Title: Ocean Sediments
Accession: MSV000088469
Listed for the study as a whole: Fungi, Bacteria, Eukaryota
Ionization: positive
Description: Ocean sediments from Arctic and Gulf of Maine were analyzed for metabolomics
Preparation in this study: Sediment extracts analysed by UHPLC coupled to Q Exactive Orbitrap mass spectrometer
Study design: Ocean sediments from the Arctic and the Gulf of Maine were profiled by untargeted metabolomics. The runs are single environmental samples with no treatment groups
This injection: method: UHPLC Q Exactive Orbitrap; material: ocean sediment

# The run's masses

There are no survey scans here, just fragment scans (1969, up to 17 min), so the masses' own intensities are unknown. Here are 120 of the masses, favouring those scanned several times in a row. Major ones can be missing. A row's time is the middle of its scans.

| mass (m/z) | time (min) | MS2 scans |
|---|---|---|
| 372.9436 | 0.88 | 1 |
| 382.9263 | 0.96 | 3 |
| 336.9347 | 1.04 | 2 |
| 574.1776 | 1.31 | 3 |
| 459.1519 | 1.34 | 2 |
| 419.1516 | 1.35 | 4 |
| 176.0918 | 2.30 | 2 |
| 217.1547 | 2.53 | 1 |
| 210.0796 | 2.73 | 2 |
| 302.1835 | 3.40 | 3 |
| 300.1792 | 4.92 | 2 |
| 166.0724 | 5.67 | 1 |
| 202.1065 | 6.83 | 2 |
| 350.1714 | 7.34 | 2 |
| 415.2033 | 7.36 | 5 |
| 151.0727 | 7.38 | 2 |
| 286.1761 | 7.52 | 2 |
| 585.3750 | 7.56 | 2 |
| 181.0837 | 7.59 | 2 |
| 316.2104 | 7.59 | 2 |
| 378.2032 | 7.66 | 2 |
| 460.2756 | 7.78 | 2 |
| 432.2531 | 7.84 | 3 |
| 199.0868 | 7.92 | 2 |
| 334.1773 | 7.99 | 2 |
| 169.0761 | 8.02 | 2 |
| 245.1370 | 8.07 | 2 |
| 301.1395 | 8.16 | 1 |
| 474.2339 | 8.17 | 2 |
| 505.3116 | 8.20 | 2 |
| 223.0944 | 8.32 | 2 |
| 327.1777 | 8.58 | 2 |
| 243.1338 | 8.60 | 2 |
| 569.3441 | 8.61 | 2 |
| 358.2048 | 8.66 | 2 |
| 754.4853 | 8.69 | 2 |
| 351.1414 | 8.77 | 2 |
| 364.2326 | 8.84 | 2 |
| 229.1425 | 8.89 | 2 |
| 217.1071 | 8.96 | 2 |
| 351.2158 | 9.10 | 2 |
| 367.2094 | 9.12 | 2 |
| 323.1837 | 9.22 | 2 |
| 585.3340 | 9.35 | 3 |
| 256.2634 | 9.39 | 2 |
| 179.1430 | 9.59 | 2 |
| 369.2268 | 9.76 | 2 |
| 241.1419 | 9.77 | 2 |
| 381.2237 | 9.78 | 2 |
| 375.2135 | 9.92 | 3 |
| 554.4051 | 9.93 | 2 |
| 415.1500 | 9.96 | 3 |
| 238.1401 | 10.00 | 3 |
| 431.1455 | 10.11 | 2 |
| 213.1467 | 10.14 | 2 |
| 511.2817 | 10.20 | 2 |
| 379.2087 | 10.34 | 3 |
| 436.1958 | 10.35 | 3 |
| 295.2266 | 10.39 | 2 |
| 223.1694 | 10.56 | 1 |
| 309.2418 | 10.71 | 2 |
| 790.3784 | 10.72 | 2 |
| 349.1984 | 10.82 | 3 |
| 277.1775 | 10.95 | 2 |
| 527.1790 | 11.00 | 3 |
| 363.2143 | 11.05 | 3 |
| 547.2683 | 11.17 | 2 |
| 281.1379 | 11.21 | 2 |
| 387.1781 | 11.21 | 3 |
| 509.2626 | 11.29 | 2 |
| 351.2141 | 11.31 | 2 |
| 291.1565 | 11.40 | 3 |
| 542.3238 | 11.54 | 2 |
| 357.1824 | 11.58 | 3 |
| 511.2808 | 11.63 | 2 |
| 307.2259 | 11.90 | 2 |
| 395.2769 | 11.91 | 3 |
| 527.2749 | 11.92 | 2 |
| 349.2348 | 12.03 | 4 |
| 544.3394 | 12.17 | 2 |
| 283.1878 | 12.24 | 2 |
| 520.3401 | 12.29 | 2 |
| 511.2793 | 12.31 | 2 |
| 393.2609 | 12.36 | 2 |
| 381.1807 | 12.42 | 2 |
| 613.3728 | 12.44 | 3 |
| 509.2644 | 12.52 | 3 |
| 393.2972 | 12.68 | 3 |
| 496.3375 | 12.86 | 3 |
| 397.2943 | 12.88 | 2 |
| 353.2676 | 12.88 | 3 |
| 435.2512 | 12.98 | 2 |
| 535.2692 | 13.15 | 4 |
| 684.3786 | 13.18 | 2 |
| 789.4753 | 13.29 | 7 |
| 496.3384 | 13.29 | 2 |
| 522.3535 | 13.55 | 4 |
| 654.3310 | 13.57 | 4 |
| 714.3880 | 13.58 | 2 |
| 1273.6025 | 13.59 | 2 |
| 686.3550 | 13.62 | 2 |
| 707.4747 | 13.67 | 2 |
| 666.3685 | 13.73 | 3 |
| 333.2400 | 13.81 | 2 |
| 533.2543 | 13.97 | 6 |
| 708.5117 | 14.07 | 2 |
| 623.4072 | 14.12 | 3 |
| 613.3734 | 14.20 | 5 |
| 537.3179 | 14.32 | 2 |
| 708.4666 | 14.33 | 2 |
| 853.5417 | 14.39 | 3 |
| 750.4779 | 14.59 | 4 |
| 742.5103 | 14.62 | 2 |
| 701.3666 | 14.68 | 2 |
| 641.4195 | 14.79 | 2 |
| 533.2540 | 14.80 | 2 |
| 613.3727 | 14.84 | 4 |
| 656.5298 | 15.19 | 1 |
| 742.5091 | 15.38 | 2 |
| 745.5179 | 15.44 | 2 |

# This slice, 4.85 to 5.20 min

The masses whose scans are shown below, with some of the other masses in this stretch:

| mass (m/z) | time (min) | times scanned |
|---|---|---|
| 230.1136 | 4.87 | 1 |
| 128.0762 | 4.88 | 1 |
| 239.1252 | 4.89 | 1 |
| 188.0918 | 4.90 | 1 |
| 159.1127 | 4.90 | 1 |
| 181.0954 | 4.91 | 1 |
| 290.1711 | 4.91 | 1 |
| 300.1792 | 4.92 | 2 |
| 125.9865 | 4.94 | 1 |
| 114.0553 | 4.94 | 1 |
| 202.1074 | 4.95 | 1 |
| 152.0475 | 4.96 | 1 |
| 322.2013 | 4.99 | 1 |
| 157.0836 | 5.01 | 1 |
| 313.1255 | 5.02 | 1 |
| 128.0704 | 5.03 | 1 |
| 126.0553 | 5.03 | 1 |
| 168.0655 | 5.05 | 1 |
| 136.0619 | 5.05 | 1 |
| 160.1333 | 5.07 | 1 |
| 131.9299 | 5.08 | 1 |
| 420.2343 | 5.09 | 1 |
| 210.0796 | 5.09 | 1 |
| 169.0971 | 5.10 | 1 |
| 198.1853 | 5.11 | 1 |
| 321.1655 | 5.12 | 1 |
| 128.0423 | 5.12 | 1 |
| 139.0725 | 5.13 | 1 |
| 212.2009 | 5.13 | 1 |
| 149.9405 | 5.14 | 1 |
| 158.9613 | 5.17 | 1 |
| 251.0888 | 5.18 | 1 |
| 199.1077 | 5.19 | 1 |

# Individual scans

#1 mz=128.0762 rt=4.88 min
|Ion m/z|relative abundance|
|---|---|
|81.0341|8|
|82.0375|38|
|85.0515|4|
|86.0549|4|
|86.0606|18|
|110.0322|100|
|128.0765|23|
Unknown.

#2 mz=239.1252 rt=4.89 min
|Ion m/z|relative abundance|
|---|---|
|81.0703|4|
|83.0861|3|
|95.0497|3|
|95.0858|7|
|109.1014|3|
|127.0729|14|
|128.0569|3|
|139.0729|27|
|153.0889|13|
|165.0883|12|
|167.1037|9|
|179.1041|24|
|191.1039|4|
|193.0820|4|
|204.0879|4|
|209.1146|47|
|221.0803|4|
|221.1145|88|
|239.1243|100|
Ranked ion formulas (unconfirmed): C11H20NaO4+, score 0.12. Precursor loses H2O to 221.1145, CH2O to 209.1146, C2H4O2 to 179.1041. By mass alone: 95.0858 C7H11+.

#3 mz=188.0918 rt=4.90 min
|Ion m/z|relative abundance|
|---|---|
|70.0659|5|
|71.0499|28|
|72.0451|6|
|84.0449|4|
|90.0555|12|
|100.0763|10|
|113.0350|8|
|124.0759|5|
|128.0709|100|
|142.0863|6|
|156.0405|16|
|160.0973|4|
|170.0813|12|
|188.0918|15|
Ion C8H14NO4+, likely [M+H]+ of C8H13NO4; structure open.
Annotated peaks: 70.0659 = C4H8N+; 71.0499 = C4H7O+; 72.0451 = C3H6NO+; 84.0449 = C4H6NO+; 90.0555 = C3H8NO2+ (C5H6O2 lost); 100.0763 = C5H10NO+ (C3H4O3 lost); 124.0759 = C7H10NO+ (CH2O2 + H2O lost); 128.0709 = C6H10NO2+ (C2H4O2 lost); 142.0863 = C7H12NO2+ (CH2O2 lost); 170.0813 = C8H12NO3+ (H2O lost); 188.0918 = C8H14NO4+ precursor

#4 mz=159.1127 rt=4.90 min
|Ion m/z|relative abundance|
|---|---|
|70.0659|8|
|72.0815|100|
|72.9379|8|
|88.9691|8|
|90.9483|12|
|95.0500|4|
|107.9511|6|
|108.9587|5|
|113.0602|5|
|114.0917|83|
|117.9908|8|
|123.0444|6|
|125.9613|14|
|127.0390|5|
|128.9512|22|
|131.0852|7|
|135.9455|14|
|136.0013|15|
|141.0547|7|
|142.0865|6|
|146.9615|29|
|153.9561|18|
Ion C7H15N2O2+, likely [M+H]+ of C7H14N2O2; structure open.
Annotated peaks: 70.0659 = C4H8N+ (C3H7NO2 lost); 72.0815 = C4H10N+ (C3H5NO2 lost); 113.0602 = C6H9O2+ (CH6N2 lost); 114.0917 = C6H12NO+ (CH3NO lost); 142.0865 = C7H12NO2+ (NH3 lost)

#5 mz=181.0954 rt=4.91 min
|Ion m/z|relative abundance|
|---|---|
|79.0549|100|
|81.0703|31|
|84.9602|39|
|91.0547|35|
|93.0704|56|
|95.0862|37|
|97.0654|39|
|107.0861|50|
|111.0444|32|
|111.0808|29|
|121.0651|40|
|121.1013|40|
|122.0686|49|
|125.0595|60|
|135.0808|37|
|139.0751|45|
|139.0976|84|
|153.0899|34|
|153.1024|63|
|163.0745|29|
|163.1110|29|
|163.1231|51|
Best ion formula, uncertain: C7H14N2NaO2+. This ion alone may not settle the call.

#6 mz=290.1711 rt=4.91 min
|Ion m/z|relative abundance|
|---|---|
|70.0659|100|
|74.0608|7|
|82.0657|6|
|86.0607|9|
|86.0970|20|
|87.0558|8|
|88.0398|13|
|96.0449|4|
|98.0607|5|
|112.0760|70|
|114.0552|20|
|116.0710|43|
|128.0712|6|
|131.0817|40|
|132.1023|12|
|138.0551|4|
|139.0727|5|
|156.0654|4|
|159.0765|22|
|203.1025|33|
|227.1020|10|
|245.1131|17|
Best ion formula, uncertain: C12H24N3O5+.
Annotated peaks: 70.0659 = C4H8N+; 74.0608 = C3H8NO+; 82.0657 = C5H8N+; 86.0607 = C4H8NO+; 86.0970 = C5H12N+; 87.0558 = C3H7N2O+; 88.0398 = C3H6NO2+; 98.0607 = C5H8NO+; 112.0760 = C6H10NO+; 114.0552 = C5H8NO2+; 116.0710 = C5H10NO2+; 128.0712 = C6H10NO2+; 131.0817 = C5H11N2O2+; 132.1023 = C6H14NO2+; 156.0654 = C7H10NO3+; 159.0765 = C6H11N2O3+; 203.1025 = C8H15N2O4+ (C4H9NO lost); 245.1131 = C10H17N2O5+ (C2H7N lost)

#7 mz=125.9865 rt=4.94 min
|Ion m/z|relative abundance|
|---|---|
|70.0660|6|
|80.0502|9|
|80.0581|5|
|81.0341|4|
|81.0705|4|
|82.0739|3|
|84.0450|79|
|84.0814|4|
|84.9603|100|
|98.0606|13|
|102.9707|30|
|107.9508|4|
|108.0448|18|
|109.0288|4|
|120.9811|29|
Likely calcium adduct ion: CaC3H4NO2+.

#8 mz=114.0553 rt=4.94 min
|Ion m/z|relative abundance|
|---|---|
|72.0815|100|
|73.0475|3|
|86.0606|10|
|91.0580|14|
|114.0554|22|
Best ion formula, uncertain: C5H8NO2+. Some main peaks are unassigned, so the spectrum may be mixed.

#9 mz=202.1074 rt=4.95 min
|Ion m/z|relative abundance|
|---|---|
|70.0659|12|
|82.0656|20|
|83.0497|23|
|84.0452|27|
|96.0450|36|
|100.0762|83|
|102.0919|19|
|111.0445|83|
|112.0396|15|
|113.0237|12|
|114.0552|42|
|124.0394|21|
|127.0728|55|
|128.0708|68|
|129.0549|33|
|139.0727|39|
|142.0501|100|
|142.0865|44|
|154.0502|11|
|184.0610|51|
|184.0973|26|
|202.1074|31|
Ion C9H16NO4+, likely [M+H]+ of C9H15NO4; structure open.
Annotated peaks: 70.0659 = C4H8N+; 82.0656 = C5H8N+; 83.0497 = C5H7O+; 84.0452 = C4H6NO+; 96.0450 = C5H6NO+; 100.0762 = C5H10NO+; 102.0919 = C5H12NO+; 111.0445 = C6H7O2+ (C3H9NO2 lost); 112.0396 = C5H6NO2+ (C4H10O2 lost); 113.0237 = C5H5O3+ (C4H11NO lost); 114.0552 = C5H8NO2+ (C4H8O2 lost); 124.0394 = C6H6NO2+; 128.0708 = C6H10NO2+ (C3H6O2 lost); 129.0549 = C6H9O3+ (C3H7NO lost); 142.0501 = C6H8NO3+ (C3H8O lost); 142.0865 = C7H12NO2+ (C2H4O2 lost); 154.0502 = C7H8NO3+; 184.0973 = C9H14NO3+ (H2O lost); 202.1074 = C9H16NO4+ precursor

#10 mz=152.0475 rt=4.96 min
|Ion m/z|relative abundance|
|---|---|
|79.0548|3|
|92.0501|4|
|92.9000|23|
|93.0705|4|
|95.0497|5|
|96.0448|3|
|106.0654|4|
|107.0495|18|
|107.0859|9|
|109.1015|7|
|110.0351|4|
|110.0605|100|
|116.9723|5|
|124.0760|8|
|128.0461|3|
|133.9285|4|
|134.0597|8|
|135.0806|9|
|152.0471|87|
By mass alone: 107.0495 C7H7O+, 95.0497 C6H7O+.

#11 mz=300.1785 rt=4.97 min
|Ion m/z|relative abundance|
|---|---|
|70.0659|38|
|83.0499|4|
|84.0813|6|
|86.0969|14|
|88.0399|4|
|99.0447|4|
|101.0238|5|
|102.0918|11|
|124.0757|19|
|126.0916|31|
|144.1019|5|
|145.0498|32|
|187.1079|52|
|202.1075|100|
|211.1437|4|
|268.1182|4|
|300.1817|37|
Best ion formula, uncertain: C15H26NO5+.
Annotated peaks: 70.0659 = C4H8N+; 84.0813 = C5H10N+; 86.0969 = C5H12N+; 101.0238 = C4H5O3+; 102.0918 = C5H12NO+; 124.0757 = C7H10NO+; 126.0916 = C7H12NO+; 144.1019 = C7H14NO2+; 145.0498 = C6H9O4+; 202.1075 = C9H16NO4+ (C6H10O lost); 300.1817 = C15H26NO5+ precursor

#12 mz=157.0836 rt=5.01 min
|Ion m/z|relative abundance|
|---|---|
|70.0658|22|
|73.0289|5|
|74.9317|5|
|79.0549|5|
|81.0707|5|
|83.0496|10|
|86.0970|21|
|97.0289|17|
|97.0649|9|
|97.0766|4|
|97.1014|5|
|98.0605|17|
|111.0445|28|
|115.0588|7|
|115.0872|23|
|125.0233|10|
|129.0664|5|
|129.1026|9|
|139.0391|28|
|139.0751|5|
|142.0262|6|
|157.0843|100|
By mass alone: 129.0664 C5H9N2O2+, 115.0872 C5H11N2O+, 111.0445 C6H7O2+, 98.0605 C5H8NO+, 97.0766 C5H9N2+, 97.0289 C5H5O2+, 83.0496 C5H7O+.

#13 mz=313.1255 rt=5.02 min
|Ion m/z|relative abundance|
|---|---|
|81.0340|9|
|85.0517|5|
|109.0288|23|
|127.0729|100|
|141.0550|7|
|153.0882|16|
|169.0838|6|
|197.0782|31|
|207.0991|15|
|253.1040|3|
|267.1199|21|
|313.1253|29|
Ranked ion formulas (unconfirmed): C13H22NaO7+, score 0.25. Precursor loses CH2O2 to 267.1199. By mass alone: 141.0550 C7H9O3+, 109.0288 C6H5O2+, 81.0340 C5H5O+.

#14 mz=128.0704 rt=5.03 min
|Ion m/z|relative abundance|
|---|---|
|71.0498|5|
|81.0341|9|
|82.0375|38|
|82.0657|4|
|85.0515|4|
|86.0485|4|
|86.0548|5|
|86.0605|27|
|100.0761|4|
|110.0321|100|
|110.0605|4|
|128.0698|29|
Best ion formula, uncertain: C6H10NO2+. May be an in-source fragment. Some main peaks are unassigned, so the spectrum may be mixed.

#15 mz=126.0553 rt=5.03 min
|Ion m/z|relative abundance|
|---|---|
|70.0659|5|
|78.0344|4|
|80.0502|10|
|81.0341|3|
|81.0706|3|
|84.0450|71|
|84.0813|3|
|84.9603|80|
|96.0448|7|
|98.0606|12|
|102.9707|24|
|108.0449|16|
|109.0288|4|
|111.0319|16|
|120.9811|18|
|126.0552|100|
Ion C6H8NO2+, likely [M+H]+ of C6H7NO2; structure open.
Chance of each structure for C6H7NO2 [M+H]+: 1-(3-hydroxy-1H-pyrrol-2-yl)ethanone, CC(=O)c1[nH]ccc1O: 0.04; CC(=O)c1cc[nH]c1O (in silico): 0.04; 1-(5-hydroxy-1H-pyrrol-2-yl)ethanone, CC(=O)c1ccc(O)[nH]1: 0.04; something else: 0.88
Annotated peaks: 70.0659 = C4H8N+ (C2O2 lost); 78.0344 = C5H4N+ (CH4O2 lost); 80.0502 = C5H6N+ (CH2O2 lost); 81.0341 = C5H5O+ (CH3NO lost); 84.0450 = C4H6NO+ (C2H2O lost); 96.0448 = C5H6NO+ (CH2O lost); 98.0606 = C5H8NO+ (CO lost); 108.0449 = C6H6NO+ (H2O lost); 109.0288 = C6H5O2+ (NH3 lost); 111.0319 = C5H5NO2+•; 126.0552 = C6H8NO2+ precursor

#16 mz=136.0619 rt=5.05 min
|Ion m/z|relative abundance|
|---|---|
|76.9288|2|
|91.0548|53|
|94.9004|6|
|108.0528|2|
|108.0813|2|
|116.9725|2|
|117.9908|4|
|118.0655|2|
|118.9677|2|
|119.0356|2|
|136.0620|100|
Ion formula C5H6N5+; adduct and structure open.

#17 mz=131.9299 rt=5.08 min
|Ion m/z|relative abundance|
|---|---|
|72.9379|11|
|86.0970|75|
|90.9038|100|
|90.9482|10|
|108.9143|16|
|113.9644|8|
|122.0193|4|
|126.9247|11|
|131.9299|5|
Likely inorganic or metal-containing ion.

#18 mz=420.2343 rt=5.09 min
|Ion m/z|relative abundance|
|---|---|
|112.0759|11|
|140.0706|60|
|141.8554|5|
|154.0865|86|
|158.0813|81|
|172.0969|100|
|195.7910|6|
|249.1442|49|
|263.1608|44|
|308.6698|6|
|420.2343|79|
Ranked ion formulas (unconfirmed): C18H34N3O8+, score 0.54. Under C18H34N3O8+: assigned ions: 263.1608 C11H23N2O5+, 249.1442 C10H21N2O5+, 172.0969 C8H14NO3+, 158.0813 C7H12NO3+, 154.0865 C8H12NO2+, 140.0706 C7H10NO2+, 112.0759 C6H10NO+.

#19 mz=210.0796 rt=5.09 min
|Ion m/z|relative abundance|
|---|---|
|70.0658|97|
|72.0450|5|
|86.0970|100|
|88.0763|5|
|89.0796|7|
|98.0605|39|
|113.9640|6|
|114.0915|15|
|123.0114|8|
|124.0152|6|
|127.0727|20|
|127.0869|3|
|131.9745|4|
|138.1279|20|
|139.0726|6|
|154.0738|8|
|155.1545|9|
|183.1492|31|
Best ion formula, uncertain: C7H16NO4S+.
Chance of each structure for C7H15NO4S [M+H]+: 3[N-Morpholino]propane sulfonic acid, O=S(=O)(O)CCCN1CCOCC1: 0.18; something else: 0.82
Annotated peaks: 70.0658 = C4H8N+; 72.0450 = C3H6NO+; 86.0970 = C5H12N+; 88.0763 = C4H10NO+; 98.0605 = C5H8NO+; 114.0915 = C6H12NO+ (CH4O3S lost); 123.0114 = C3H7O3S+ (C4H9NO lost)

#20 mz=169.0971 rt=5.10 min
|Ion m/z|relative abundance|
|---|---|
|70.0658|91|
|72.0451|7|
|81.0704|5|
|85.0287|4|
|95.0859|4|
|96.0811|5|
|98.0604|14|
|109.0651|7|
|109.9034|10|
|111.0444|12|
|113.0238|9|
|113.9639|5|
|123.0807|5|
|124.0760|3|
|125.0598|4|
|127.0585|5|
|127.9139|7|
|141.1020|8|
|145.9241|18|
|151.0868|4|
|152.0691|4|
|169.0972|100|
[M+H]+ of C8H12N2O2; best candidate, uncertain: Cyclo(-Ala-Pro), CC1N=C(O)C2CCCN2C1=O. Likely class: Carboxylic acids and derivatives.
Chance of each structure for C8H12N2O2 [M+H]+: Cyclo(-Ala-Pro), CC1N=C(O)C2CCCN2C1=O: 0.65; something else: 0.35
Annotated peaks: 70.0658 = C4H8N+ (C4H5NO2 lost); 72.0451 = C3H6NO+ (C5H7NO lost); 81.0704 = C6H9+ (C2H4N2O2 lost); 85.0287 = C4H5O2+ (C4H8N2 lost); 96.0811 = C6H10N+ (C2H3NO2 lost); 98.0604 = C5H8NO+ (C3H5NO lost); 109.0651 = C7H9O+ (CH4N2O lost); 111.0444 = C6H7O2+ (C2H6N2 lost); 125.0598 = C7H9O2+ (CH4N2 lost); 141.1020 = C7H13N2O+ (CO lost); 151.0868 = C8H11N2O+ (H2O lost); 169.0972 = C8H13N2O2+ precursor

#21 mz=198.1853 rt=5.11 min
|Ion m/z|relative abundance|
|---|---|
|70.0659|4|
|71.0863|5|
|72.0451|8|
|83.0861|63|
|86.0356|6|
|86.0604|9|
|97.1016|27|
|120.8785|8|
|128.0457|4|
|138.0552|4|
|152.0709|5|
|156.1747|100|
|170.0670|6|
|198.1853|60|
Ion C12H24NO+, likely [M+H]+ of C12H23NO; structure open.
Annotated peaks: 71.0863 = C5H11+; 72.0451 = C3H6NO+; 83.0861 = C6H11+; 86.0604 = C4H8NO+; 97.1016 = C7H13+; 156.1747 = C10H22N+ (C2H2O lost); 198.1853 = C12H24NO+ precursor

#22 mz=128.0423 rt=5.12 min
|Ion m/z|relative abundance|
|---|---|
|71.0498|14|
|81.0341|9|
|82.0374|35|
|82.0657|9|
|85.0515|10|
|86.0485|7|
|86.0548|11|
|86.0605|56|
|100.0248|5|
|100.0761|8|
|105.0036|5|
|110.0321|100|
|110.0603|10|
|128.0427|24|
Ion formula C6H7O3+; adduct and structure open. The selected precursor is its M+1 isotope peak.

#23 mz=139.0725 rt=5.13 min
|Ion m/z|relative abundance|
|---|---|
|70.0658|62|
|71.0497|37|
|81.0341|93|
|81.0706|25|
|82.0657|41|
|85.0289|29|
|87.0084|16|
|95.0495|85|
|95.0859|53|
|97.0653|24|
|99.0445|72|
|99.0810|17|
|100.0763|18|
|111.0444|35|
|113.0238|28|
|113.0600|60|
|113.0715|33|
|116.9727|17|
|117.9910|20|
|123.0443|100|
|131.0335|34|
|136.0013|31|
By mass alone: 99.0810 C6H11O+, 95.0495 C6H7O+, 71.0497 C4H7O+, 70.0658 C4H8N+.

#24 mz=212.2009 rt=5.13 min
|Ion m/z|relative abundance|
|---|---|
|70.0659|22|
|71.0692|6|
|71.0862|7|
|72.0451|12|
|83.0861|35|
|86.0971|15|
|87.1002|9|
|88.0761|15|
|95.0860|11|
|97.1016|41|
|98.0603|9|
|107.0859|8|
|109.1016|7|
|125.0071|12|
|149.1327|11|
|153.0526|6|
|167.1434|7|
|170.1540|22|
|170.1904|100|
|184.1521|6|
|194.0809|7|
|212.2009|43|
Ion C13H26NO+, likely [M+H]+ of C13H25NO; structure open.
Chance of each structure for C13H25NO [M+H]+: N-undec-10-enylacetamide, C=CCCCCCCCCCNC(C)=O: 0.13; something else: 0.87
Annotated peaks: 70.0659 = C4H8N+; 71.0862 = C5H11+; 72.0451 = C3H6NO+; 83.0861 = C6H11+; 86.0971 = C5H12N+; 88.0761 = C4H10NO+; 95.0860 = C7H11+; 97.1016 = C7H13+; 98.0603 = C5H8NO+; 107.0859 = C8H11+; 109.1016 = C8H13+; 149.1327 = C11H17+; 167.1434 = C11H19O+ (C2H7N lost); 170.1540 = C10H20NO+ (C3H6 lost); 170.1904 = C11H24N+ (C2H2O lost); 212.2009 = C13H26NO+ precursor

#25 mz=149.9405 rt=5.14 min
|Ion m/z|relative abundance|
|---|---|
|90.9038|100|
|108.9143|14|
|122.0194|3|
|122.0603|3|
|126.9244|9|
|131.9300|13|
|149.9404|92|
Likely inorganic or metal-containing ion.

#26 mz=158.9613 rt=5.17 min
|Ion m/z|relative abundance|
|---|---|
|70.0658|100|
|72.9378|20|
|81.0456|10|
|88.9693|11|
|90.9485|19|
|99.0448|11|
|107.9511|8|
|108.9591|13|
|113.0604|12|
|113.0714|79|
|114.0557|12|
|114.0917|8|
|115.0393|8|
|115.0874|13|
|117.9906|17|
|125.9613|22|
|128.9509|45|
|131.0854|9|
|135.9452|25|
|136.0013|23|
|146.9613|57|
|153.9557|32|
Likely salt cluster ion.

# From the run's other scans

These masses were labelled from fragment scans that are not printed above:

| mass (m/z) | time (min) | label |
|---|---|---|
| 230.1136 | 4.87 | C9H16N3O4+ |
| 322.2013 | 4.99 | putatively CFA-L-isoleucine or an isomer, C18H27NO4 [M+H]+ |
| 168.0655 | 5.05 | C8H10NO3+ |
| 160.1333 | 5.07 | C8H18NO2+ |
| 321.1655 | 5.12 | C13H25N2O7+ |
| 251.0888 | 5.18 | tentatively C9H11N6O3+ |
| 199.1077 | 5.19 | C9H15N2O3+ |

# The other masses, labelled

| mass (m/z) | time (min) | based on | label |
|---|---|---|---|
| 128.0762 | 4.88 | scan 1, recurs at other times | unknown (perhaps background, or a peak's tail) |
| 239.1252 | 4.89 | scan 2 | unknown |
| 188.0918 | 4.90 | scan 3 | probably C8H13NO4 [M+H]+ |
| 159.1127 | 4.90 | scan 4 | probably C7H14N2O2 [M+H]+ |
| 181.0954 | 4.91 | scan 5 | tentatively C7H14N2NaO2+ |
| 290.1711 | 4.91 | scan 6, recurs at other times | tentatively C12H24N3O5+ (perhaps background, or a peak's tail) |
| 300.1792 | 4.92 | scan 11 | tentatively C15H26NO5+ |
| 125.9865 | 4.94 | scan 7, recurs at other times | probably a calcium adduct ion (perhaps background, or a peak's tail) |
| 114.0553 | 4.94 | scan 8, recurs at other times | tentatively C5H8NO2+ (the spectrum may be mixed) (perhaps background, or a peak's tail) |
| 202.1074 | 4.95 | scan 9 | probably C9H15NO4 [M+H]+ |
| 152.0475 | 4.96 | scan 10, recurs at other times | unknown (perhaps background, or a peak's tail) |
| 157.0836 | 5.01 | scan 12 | unknown |
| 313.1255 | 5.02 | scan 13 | unknown |
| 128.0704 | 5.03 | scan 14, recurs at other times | tentatively C6H10NO2+ (the spectrum may be mixed) (perhaps background, or a peak's tail) |
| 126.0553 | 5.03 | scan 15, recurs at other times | probably C6H7NO2 [M+H]+ (perhaps background, or a peak's tail) |
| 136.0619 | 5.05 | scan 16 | probably C5H6N5+ |
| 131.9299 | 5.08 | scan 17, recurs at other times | probably an inorganic or metal-containing ion (perhaps background, or a peak's tail) |
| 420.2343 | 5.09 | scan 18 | unknown |
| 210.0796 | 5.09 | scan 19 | tentatively C7H16NO4S+ |
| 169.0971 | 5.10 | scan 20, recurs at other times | tentatively Cyclo(-Ala-Pro), C8H12N2O2 [M+H]+ (perhaps background, or a peak's tail) |
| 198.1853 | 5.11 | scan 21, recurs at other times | probably C12H23NO [M+H]+ (perhaps background, or a peak's tail) |
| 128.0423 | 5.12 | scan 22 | perhaps an isotope peak of C6H7O3+ |
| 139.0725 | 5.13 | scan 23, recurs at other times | unknown (perhaps background, or a peak's tail) |
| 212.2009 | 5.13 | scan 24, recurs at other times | probably C13H25NO [M+H]+ (perhaps background, or a peak's tail) |
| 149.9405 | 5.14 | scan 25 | probably an inorganic or metal-containing ion |
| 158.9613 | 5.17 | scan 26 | probably a salt cluster ion |